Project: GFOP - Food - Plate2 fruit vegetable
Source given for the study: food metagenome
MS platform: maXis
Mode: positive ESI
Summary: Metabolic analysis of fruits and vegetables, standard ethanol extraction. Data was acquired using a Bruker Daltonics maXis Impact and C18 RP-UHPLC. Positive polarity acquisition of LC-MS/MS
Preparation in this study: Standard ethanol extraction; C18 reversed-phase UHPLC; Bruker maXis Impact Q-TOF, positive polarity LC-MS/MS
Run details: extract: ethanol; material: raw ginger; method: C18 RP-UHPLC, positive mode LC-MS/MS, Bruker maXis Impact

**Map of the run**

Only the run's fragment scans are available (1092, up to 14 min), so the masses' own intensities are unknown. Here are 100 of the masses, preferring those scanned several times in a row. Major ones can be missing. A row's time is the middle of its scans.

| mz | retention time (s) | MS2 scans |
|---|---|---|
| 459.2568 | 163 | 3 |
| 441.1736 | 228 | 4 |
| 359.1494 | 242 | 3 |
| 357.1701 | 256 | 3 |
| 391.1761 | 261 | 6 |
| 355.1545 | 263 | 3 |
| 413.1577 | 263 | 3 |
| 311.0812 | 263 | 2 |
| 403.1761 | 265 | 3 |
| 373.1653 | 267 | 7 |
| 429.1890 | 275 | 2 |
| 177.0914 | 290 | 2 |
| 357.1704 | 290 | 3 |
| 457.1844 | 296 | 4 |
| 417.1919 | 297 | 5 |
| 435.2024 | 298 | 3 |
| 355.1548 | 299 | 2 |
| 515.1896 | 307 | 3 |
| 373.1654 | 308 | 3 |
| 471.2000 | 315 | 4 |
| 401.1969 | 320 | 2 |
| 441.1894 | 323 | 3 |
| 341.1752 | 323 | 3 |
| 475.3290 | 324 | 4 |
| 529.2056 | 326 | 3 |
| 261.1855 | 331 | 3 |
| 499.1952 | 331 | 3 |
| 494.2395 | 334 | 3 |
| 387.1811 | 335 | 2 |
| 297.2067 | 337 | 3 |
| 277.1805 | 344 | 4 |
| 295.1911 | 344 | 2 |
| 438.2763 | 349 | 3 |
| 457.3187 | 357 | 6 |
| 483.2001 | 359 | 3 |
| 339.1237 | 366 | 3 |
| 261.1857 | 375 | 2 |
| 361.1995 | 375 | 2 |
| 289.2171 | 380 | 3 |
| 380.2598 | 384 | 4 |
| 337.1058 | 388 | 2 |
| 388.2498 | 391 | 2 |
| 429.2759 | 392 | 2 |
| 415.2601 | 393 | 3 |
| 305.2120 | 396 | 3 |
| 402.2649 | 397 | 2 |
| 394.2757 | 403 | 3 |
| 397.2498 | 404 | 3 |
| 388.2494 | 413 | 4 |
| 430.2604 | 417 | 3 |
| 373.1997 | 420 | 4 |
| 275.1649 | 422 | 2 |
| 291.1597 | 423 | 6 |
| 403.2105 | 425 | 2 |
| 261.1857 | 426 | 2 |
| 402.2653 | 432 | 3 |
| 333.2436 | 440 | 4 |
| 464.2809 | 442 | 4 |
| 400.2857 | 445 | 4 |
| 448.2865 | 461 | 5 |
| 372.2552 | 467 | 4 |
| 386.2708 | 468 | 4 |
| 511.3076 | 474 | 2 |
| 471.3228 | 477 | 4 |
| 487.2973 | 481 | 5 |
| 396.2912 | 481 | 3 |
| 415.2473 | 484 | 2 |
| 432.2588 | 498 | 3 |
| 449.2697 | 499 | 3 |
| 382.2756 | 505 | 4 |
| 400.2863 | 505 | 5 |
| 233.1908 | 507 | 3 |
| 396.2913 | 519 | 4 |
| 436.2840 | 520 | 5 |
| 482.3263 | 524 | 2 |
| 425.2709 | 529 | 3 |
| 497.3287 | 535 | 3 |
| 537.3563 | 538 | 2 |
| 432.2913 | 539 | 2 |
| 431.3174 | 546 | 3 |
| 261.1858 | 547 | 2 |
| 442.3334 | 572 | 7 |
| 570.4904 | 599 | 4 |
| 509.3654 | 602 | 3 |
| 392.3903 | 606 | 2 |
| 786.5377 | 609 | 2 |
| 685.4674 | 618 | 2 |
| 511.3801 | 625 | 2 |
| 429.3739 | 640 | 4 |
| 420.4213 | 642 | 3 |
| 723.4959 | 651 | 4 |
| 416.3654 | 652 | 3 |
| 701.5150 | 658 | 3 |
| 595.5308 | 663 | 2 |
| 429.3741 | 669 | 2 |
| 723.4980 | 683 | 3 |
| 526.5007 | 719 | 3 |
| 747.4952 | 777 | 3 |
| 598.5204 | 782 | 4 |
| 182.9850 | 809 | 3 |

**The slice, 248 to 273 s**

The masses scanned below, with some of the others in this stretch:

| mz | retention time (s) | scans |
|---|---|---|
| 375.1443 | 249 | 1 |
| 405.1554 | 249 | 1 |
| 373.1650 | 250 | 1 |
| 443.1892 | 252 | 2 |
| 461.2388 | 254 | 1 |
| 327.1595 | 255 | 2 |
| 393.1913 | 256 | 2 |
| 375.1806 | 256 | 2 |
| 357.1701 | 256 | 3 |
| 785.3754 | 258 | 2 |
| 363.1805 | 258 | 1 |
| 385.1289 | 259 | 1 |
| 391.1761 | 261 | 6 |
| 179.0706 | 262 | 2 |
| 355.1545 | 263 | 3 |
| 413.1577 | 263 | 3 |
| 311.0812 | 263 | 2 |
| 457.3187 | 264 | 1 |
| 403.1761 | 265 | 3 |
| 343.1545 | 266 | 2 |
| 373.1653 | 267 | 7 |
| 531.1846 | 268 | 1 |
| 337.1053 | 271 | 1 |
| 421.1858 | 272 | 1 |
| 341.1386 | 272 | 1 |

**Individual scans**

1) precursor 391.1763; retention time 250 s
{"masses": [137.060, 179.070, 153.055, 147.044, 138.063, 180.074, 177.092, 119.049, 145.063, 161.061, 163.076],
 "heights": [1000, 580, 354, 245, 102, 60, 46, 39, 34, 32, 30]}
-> [M+H]+ of C21H26O7; best candidate, uncertain: COc1cc(CCC(=O)CC(O)CCc2cc(O)c(O)c(OC)c2)ccc1O. Likely class: Diarylheptanoids.
Candidates for C21H26O7 [M+H]+, with the chance of each:
  0.62 COc1cc(CCC(=O)CC(O)CCc2cc(O)c(O)c(OC)c2)ccc1O
  0.04 COc1cc(CCC(=O)CC(O)CCc2ccc(O)c(OCO)c2)ccc1O
  0.34 something else
Fragment ions:
  179.070: C10H11O3+
  177.092: C11H13O2+
  153.055: C8H9O3+
  147.044: C9H7O2+

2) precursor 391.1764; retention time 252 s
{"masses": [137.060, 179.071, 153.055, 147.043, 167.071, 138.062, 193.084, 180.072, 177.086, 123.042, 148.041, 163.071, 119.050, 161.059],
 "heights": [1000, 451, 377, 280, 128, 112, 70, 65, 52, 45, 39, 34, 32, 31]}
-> [M+H]+ of C21H26O7; best candidate, uncertain: COc1cc(CCC(=O)CC(O)CCc2cc(O)c(O)c(OC)c2)ccc1O.
Candidates for C21H26O7 [M+H]+, with the chance of each:
  0.62 COc1cc(CCC(=O)CC(O)CCc2cc(O)c(O)c(OC)c2)ccc1O
  0.04 COc1cc(CCC(=O)CC(O)CCc2ccc(O)c(OCO)c2)ccc1O
  0.34 something else
Fragment ions:
  179.071: C10H11O3+
  167.071: C9H11O3+
  153.055: C8H9O3+

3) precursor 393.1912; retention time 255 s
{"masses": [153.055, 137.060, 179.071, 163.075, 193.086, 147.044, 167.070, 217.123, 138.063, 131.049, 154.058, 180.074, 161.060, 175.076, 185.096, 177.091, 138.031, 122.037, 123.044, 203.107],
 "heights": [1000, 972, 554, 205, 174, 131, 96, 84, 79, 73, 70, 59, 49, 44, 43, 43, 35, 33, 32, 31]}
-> [M+H]+ of C21H28O7; best candidate, uncertain: COc1cc(CCC(O)CC(O)CCc2cc(O)c(O)c(OC)c2)ccc1O.
Candidates for C21H28O7 [M+H]+, with the chance of each:
  0.56 COc1cc(CCC(O)CC(O)CCc2cc(O)c(O)c(OC)c2)ccc1O
  0.06 COc1ccc(CCC(O)CC(O)CCc2cc(O)c(O)c(OC)c2)cc1O
  0.38 something else
Fragment ions:
  217.123: C14H17O2+
  193.086: C11H13O3+
  185.096: C13H13O+
  179.071: C10H11O3+
  177.091: C11H13O2+
  175.076: C11H11O2+
  167.070: C9H11O3+
  163.075: C10H11O2+
  161.060: C10H9O2+
  153.055: C8H9O3+
  147.044: C9H7O2+
  131.049: C9H7O+

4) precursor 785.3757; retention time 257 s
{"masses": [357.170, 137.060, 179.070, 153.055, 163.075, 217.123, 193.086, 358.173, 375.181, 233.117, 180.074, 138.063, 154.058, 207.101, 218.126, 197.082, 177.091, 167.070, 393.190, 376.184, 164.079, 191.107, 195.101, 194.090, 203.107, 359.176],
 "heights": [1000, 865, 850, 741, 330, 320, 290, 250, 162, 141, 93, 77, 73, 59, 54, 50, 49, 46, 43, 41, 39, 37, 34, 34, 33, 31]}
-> Appears at about the same time as scan 3, and together they fit one molecule, C21H28O7, as [M+H]+ there and [2M+H]+ here. So this ion is probably C42H57O14+.
Fragment ions:
  393.190: C21H29O7+
  375.181: C21H27O6+
  357.170: C21H25O5+
  233.117: C14H17O3+
  217.123: C14H17O2+
  197.082: C10H13O4+
  193.086: C11H13O3+
  179.070: C10H11O3+
  177.091: C11H13O2+
  167.070: C9H11O3+
  163.075: C10H11O2+
  153.055: C8H9O3+

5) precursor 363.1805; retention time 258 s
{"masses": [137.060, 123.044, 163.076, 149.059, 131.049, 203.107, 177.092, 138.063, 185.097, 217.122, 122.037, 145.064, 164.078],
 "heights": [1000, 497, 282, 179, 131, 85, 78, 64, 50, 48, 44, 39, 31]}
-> [M+H]+ of C20H26O6; a weak lead is COc1cc(CCC(O)CC(O)CCc2ccc(O)c(O)c2)ccc1O or something close to it.
Candidates for C20H26O6 [M+H]+, with the chance of each:
  0.39 COc1cc(CCC(O)CC(O)CCc2ccc(O)c(O)c2)ccc1O
  0.05 Secoisolariciresinol, COc1cc(CC(CO)C(CO)Cc2ccc(O)c(OC)c2)ccc1O
  0.56 something else
Fragment ions:
  217.122: C14H17O2+
  203.107: C13H15O2+
  185.097: C13H13O+
  177.092: C11H13O2+
  163.076: C10H11O2+
  149.059: C9H9O2+
  131.049: C9H7O+
  123.044: C7H7O2+

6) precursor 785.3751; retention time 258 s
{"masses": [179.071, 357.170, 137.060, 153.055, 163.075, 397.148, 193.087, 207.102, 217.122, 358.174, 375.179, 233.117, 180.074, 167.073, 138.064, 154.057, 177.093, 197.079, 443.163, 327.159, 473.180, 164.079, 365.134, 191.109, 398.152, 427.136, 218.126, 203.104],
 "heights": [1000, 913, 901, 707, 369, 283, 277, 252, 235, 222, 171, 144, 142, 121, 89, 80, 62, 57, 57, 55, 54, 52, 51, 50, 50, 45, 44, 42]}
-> Comes out with scan 3, and the two masses fit one molecule, C21H28O7, as [M+H]+ there and [2M+H]+ here. That would make the ion C42H57O14+.
Fragment ions:
  473.180: C25H29O9+
  427.136: C30H19O3+
  365.134: C29H17+
  357.170: C21H25O5+
  327.159: C20H23O4+
  233.117: C14H17O3+
  217.122: C14H17O2+
  207.102: C12H15O3+
  193.087: C11H13O3+
  179.071: C10H11O3+
  163.075: C10H11O2+
  153.055: C8H9O3+

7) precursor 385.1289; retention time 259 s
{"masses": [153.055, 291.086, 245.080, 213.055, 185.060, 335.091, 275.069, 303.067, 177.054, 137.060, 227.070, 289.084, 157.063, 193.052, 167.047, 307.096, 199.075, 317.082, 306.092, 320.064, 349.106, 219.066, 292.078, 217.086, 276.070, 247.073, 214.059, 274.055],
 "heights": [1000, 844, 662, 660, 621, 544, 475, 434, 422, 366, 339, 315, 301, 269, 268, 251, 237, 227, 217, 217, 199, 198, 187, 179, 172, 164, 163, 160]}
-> Ion formula probably C21H21O7+.
Fragment ions:
  349.106: C21H17O5+
  335.091: C20H15O5+
  317.082: C20H13O4+
  307.096: C19H15O4+
  303.067: C19H11O4+
  291.086: C15H15O6+
  227.070: C14H11O3+
  219.066: C12H11O4+
  217.086: C13H13O3+
  213.055: C13H9O3+
  199.075: C13H11O2+
  185.060: C12H9O2+
  153.055: C8H9O3+

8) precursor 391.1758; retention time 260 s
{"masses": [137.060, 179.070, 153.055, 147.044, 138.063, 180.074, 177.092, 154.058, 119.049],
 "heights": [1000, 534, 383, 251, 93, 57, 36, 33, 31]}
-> [M+H]+ of C21H26O7; best candidate, uncertain: COc1cc(CCC(=O)CC(O)CCc2cc(O)c(O)c(OC)c2)ccc1O.
Candidates for C21H26O7 [M+H]+, with the chance of each:
  0.62 COc1cc(CCC(=O)CC(O)CCc2cc(O)c(O)c(OC)c2)ccc1O
  0.04 COc1cc(CCC(=O)CC(O)CCc2ccc(O)c(OCO)c2)ccc1O
  0.34 something else
Fragment ions:
  179.070: C10H11O3+
  153.055: C8H9O3+
  147.044: C9H7O2+

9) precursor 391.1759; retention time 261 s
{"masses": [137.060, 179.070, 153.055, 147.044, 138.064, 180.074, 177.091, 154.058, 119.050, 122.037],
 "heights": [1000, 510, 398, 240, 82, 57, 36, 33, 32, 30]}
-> [M+H]+ of C21H26O7; best candidate, uncertain: COc1cc(CCC(=O)CC(O)CCc2cc(O)c(O)c(OC)c2)ccc1O. Likely class: Diarylheptanoids.
Candidates for C21H26O7 [M+H]+, with the chance of each:
  0.62 COc1cc(CCC(=O)CC(O)CCc2cc(O)c(O)c(OC)c2)ccc1O
  0.04 COc1cc(CCC(=O)CC(O)CCc2ccc(O)c(OCO)c2)ccc1O
  0.34 something else
Fragment ions:
  179.070: C10H11O3+
  153.055: C8H9O3+
  147.044: C9H7O2+

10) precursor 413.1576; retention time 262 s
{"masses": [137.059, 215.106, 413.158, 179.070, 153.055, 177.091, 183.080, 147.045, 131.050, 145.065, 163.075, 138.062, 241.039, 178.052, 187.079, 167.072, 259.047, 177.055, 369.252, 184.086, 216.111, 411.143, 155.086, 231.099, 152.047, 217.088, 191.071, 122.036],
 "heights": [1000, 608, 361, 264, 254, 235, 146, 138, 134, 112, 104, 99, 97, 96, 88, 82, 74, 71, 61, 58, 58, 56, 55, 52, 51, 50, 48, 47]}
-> Appears at about the same time as scan 1, and together they fit one molecule, C21H26O7, as [M+H]+ there and [M+Na]+ here. [M+Na]+ of C21H26O7; a weak lead is COc1cc(CCC(=O)CC(O)CCc2cc(O)c(O)c(OC)c2)ccc1O or something close to it.
Candidates for C21H26O7 [M+Na]+, with the chance of each:
  0.41 COc1cc(CCC(=O)CC(O)CCc2cc(O)c(O)c(OC)c2)ccc1O
  0.05 COc1cc(CCC2CCCC(O)(c3cc(O)c(O)c(OC)c3)O2)ccc1O
  0.54 something else
Fragment ions:
  413.158: C21H26NaO7+ (precursor)
  231.099: C12H16NaO3+
  215.106: C14H15O2+
  191.071: C11H11O3+
  179.070: C10H11O3+
  177.091: C11H13O2+
  177.055: C10H9O3+
  163.075: C10H11O2+
  155.086: C12H11+
  153.055: C8H9O3+
  147.045: C9H7O2+
  145.065: C10H9O+
  131.050: C9H7O+

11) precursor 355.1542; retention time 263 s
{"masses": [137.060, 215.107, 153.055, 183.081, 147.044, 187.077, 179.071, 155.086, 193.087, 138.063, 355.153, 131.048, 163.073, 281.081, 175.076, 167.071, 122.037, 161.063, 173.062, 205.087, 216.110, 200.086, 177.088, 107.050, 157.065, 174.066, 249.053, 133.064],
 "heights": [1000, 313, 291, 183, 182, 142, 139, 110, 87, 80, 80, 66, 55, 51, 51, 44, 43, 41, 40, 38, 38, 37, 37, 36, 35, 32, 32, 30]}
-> The ion is C21H23O5+.
Fragment ions:
  355.153: C21H23O5+ (precursor)
  281.081: C17H13O4+
  215.107: C14H15O2+
  193.087: C11H13O3+
  183.081: C13H11O+
  179.071: C10H11O3+
  175.076: C11H11O2+
  167.071: C9H11O3+
  155.086: C12H11+
  153.055: C8H9O3+
  147.044: C9H7O2+

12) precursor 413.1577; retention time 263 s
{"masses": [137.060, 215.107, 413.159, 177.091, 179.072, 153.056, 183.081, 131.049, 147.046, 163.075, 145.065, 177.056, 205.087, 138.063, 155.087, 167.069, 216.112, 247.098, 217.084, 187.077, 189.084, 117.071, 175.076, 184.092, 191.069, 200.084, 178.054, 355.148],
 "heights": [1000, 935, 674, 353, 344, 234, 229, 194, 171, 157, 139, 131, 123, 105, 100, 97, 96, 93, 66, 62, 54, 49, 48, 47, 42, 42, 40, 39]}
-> This mass peaks at the same time as that of scan 1, and the two masses fit one molecule, C21H26O7, as [M+H]+ there and [M+Na]+ here. [M+Na]+ of C21H26O7; a weak lead is COc1cc(CCC(=O)CC(O)CCc2cc(O)c(O)c(OC)c2)ccc1O or something close to it.
Candidates for C21H26O7 [M+Na]+, with the chance of each:
  0.41 COc1cc(CCC(=O)CC(O)CCc2cc(O)c(O)c(OC)c2)ccc1O
  0.05 COc1cc(CCC2CCCC(O)(c3cc(O)c(O)c(OC)c3)O2)ccc1O
  0.54 something else
Fragment ions:
  413.159: C21H26NaO7+ (precursor)
  247.098: C14H15O4+
  217.084: C11H14NaO3+
  215.107: C14H15O2+
  205.087: C12H13O3+
  191.069: C9H12NaO3+
  187.077: C12H11O2+
  183.081: C13H11O+
  177.091: C11H13O2+
  175.076: C11H11O2+
  167.069: C7H12NaO3+
  163.075: C10H11O2+
  153.056: C8H9O3+
  145.065: C10H9O+
  131.049: C9H7O+
  117.071: C9H9+

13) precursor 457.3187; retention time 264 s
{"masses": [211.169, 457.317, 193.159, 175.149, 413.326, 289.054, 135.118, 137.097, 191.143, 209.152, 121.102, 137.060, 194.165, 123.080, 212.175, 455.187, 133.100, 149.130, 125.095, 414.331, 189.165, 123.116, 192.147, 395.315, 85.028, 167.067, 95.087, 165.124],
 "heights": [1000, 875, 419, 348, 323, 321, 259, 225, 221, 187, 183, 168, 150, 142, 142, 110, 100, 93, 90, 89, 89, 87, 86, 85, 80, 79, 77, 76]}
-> Small ions: 165.124 C6H17N2O3+, 135.118 C10H15+, 121.102 C9H13+, 85.028 C4H5O2+. Formula candidates: C26H41N4O3+ 0.09.

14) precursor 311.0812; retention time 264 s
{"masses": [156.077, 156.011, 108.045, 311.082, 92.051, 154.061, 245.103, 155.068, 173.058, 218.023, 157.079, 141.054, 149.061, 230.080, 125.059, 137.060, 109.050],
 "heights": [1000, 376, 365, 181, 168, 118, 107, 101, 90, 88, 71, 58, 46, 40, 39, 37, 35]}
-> [M+H]+ of C12H14N4O4S, probably Sulfadimethoxine, COc1cc(NS(=O)(=O)c2ccc(N)cc2)nc(OC)n1. Likely class: Benzene and substituted derivatives.
Candidates for C12H14N4O4S [M+H]+, with the chance of each:
  0.78 Sulfadimethoxine, COc1cc(NS(=O)(=O)c2ccc(N)cc2)nc(OC)n1
  0.09 sulphamoprine, COc1cc(OC)nc(NS(=O)(=O)c2ccc(N)cc2)n1
  0.05 Sulfadoxine, COc1ncnc(NS(=O)(=O)c2ccc(N)cc2)c1OC
  0.08 something else
Fragment ions:
  311.082: C12H15N4O4S+ (precursor)
  218.023: C6H8N3O4S+ from *S(=O)(=O)Nc1cc(OC)nc(OC)n1
  156.077: C6H10N3O2+ from *Nc1cc(OC)nc(OC)n1
  156.011: C6H6NO2S+ from *S(=O)(=O)c1ccc(N)cc1
  154.061: C6H8N3O2+ from *Nc1cc(OC)nc(OC)n1
  108.045: C6H6NO+
  92.051: C6H6N+ from *c1ccc(N)cc1

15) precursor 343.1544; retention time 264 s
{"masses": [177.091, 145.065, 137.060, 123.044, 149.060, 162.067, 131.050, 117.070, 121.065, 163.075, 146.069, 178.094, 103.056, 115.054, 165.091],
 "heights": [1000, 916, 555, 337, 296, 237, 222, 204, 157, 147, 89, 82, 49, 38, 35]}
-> The ion is C20H23O5+.
Fragment ions:
  177.091: C11H13O2+
  163.075: C10H11O2+
  162.067: C10H10O2+•
  149.060: C9H9O2+
  145.065: C10H9O+
  131.050: C9H7O+
  123.044: C7H7O2+
  121.065: C8H9O+
  117.070: C9H9+

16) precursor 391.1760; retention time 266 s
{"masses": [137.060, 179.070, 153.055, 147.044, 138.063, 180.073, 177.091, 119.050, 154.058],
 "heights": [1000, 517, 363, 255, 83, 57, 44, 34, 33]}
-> [M+H]+ of C21H26O7; best candidate, uncertain: COc1cc(CCC(=O)CC(O)CCc2cc(O)c(O)c(OC)c2)ccc1O.
Candidates for C21H26O7 [M+H]+, with the chance of each:
  0.62 COc1cc(CCC(=O)CC(O)CCc2cc(O)c(O)c(OC)c2)ccc1O
  0.04 COc1cc(CCC(=O)CC(O)CCc2ccc(O)c(OCO)c2)ccc1O
  0.34 something else
Fragment ions:
  179.070: C10H11O3+
  177.091: C11H13O2+
  153.055: C8H9O3+
  147.044: C9H7O2+

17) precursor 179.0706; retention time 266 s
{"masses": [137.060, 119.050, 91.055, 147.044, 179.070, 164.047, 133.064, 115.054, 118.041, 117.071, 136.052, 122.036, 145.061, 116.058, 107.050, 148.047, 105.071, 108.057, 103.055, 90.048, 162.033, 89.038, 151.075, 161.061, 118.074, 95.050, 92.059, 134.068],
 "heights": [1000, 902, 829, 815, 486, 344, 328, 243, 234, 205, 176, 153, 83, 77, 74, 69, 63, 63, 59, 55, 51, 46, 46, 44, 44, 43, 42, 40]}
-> The ion is C10H11O3+. May be an in-source fragment.
Fragment ions:
  179.070: C10H11O3+ (precursor)
  164.047: C9H8O3+•
  147.044: C9H7O2+
  136.052: C8H8O2+•
  133.064: C9H9O+
  122.036: C7H6O2+•
  119.050: C8H7O+
  118.041: C8H6O+•
  117.071: C9H9+
  115.054: C9H7+
  107.050: C7H7O+
  103.055: C8H7+
  95.050: C6H7O+
  91.055: C7H7+
  89.038: C7H5+

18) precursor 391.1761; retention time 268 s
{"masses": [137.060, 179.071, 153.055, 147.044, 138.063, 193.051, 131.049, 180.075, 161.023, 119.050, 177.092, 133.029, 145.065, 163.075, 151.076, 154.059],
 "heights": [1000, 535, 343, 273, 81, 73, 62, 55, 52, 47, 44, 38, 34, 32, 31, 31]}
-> [M+H]+ of C21H26O7; best candidate, uncertain: COc1cc(CCC(=O)CC(O)CCc2cc(O)c(O)c(OC)c2)ccc1O.
Candidates for C21H26O7 [M+H]+, with the chance of each:
  0.62 COc1cc(CCC(=O)CC(O)CCc2cc(O)c(O)c(OC)c2)ccc1O
  0.04 COc1cc(CCC(=O)CC(O)CCc2ccc(O)c(OCO)c2)ccc1O
  0.34 something else
Fragment ions:
  193.051: C10H9O4+
  179.071: C10H11O3+
  177.092: C11H13O2+
  161.023: C9H5O3+
  153.055: C8H9O3+
  147.044: C9H7O2+
  131.049: C9H7O+
  119.050: C8H7O+

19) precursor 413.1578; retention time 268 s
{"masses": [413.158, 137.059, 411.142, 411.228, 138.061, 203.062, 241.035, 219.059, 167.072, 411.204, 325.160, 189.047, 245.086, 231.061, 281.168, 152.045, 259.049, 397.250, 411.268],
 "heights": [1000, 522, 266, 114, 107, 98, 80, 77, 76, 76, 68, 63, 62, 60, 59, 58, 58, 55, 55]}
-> This mass peaks at the same time as that of scan 1, and the two masses fit one molecule, C21H26O7, as [M+H]+ there and [M+Na]+ here. That would make the ion C21H26NaO7+.

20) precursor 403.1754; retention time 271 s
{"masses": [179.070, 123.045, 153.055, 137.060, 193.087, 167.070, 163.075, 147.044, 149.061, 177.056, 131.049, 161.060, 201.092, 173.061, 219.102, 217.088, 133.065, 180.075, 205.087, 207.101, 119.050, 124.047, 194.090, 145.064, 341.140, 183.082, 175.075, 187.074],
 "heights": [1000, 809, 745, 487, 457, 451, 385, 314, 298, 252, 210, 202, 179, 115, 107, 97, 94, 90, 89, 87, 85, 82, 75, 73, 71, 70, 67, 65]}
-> Ion C22H27O7+, likely [M+H]+ of C22H26O7; structure open.
Candidates for C22H28O8 [M+H-H2O]+, with the chance of each:
  0.13 COc1cc(CCC(CC(O)CCc2ccc(O)c(O)c2)OC(C)=O)cc(O)c1O
  0.08 COc1cc(CCC(O)CC(CCc2ccc(O)c(O)c2)OC(C)=O)cc(O)c1O
  0.79 something else
Fragment ions:
  341.140: C20H21O5+
  219.102: C13H15O3+
  205.087: C12H13O3+
  201.092: C13H13O2+
  193.087: C11H13O3+
  179.070: C10H11O3+
  177.056: C10H9O3+
  173.061: C11H9O2+
  167.070: C9H11O3+
  163.075: C10H11O2+
  161.060: C10H9O2+
  153.055: C8H9O3+
  147.044: C9H7O2+
  133.065: C9H9O+
  131.049: C9H7O+
  123.045: C7H7O2+
  119.050: C8H7O+

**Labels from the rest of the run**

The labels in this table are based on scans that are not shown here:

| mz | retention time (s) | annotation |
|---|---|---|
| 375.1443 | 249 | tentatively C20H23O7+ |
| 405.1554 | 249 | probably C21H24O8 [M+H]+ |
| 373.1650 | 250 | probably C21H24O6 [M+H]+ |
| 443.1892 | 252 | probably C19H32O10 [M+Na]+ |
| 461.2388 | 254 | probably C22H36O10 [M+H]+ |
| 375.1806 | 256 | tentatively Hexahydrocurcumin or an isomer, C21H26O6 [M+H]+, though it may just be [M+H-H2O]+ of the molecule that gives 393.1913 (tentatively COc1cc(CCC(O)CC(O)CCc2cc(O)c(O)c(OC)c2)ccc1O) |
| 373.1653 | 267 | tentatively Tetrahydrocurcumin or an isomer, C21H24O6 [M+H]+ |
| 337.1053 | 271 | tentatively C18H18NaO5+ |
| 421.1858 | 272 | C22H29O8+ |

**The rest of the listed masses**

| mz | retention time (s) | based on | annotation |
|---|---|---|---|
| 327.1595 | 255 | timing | probably [M+H-2H2O]+ of the molecule that gives 363.1805 (tentatively COc1cc(CCC(O)CC(O)CCc2ccc(O)c(O)c2)ccc1O or an isomer) |
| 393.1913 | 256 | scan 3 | tentatively COc1cc(CCC(O)CC(O)CCc2cc(O)c(O)c(OC)c2)ccc1O, C21H28O7 [M+H]+ |
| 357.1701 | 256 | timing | probably [M+H-2H2O]+ of the molecule that gives 393.1913 (tentatively COc1cc(CCC(O)CC(O)CCc2cc(O)c(O)c(OC)c2)ccc1O) |
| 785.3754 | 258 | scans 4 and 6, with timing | probably [2M+H]+ of the molecule that gives 393.1913 (tentatively COc1cc(CCC(O)CC(O)CCc2cc(O)c(O)c(OC)c2)ccc1O) |
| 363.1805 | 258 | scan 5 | tentatively COc1cc(CCC(O)CC(O)CCc2ccc(O)c(O)c2)ccc1O or an isomer, C20H26O6 [M+H]+ |
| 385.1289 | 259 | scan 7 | tentatively C21H21O7+ |
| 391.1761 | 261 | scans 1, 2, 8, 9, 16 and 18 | tentatively COc1cc(CCC(=O)CC(O)CCc2cc(O)c(O)c(OC)c2)ccc1O, C21H26O7 [M+H]+ |
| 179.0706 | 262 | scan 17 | probably C10H11O3+ |
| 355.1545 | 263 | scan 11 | C21H23O5+ |
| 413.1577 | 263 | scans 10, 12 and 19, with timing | probably [M+Na]+ of the molecule that gives 391.1761 (C21H26O7) |
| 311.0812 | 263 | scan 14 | likely Sulfadimethoxine, C12H14N4O4S [M+H]+, often an added standard |
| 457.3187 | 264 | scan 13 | unknown |
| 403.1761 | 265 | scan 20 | probably C22H26O7 [M+H]+ |
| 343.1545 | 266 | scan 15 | C20H23O5+ |
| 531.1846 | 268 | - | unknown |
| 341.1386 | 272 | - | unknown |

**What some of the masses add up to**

- At 256 s, 3 masses probably come from one molecule, tentatively COc1cc(CCC(O)CC(O)CCc2cc(O)c(O)c(OC)c2)ccc1O (C21H28O7): 393.1913 [M+H]+, 357.1701 [M+H-2H2O]+ and 785.3754 [2M+H]+.
- At 258 s, 2 masses probably come from one molecule, tentatively COc1cc(CCC(O)CC(O)CCc2ccc(O)c(O)c2)ccc1O or an isomer (C20H26O6): 363.1805 [M+H]+ and 327.1595 [M+H-2H2O]+.
- At 261 s, 2 masses probably come from one molecule, tentatively COc1cc(CCC(=O)CC(O)CCc2cc(O)c(O)c(OC)c2)ccc1O (C21H26O7): 391.1761 [M+H]+ and 413.1577 [M+Na]+.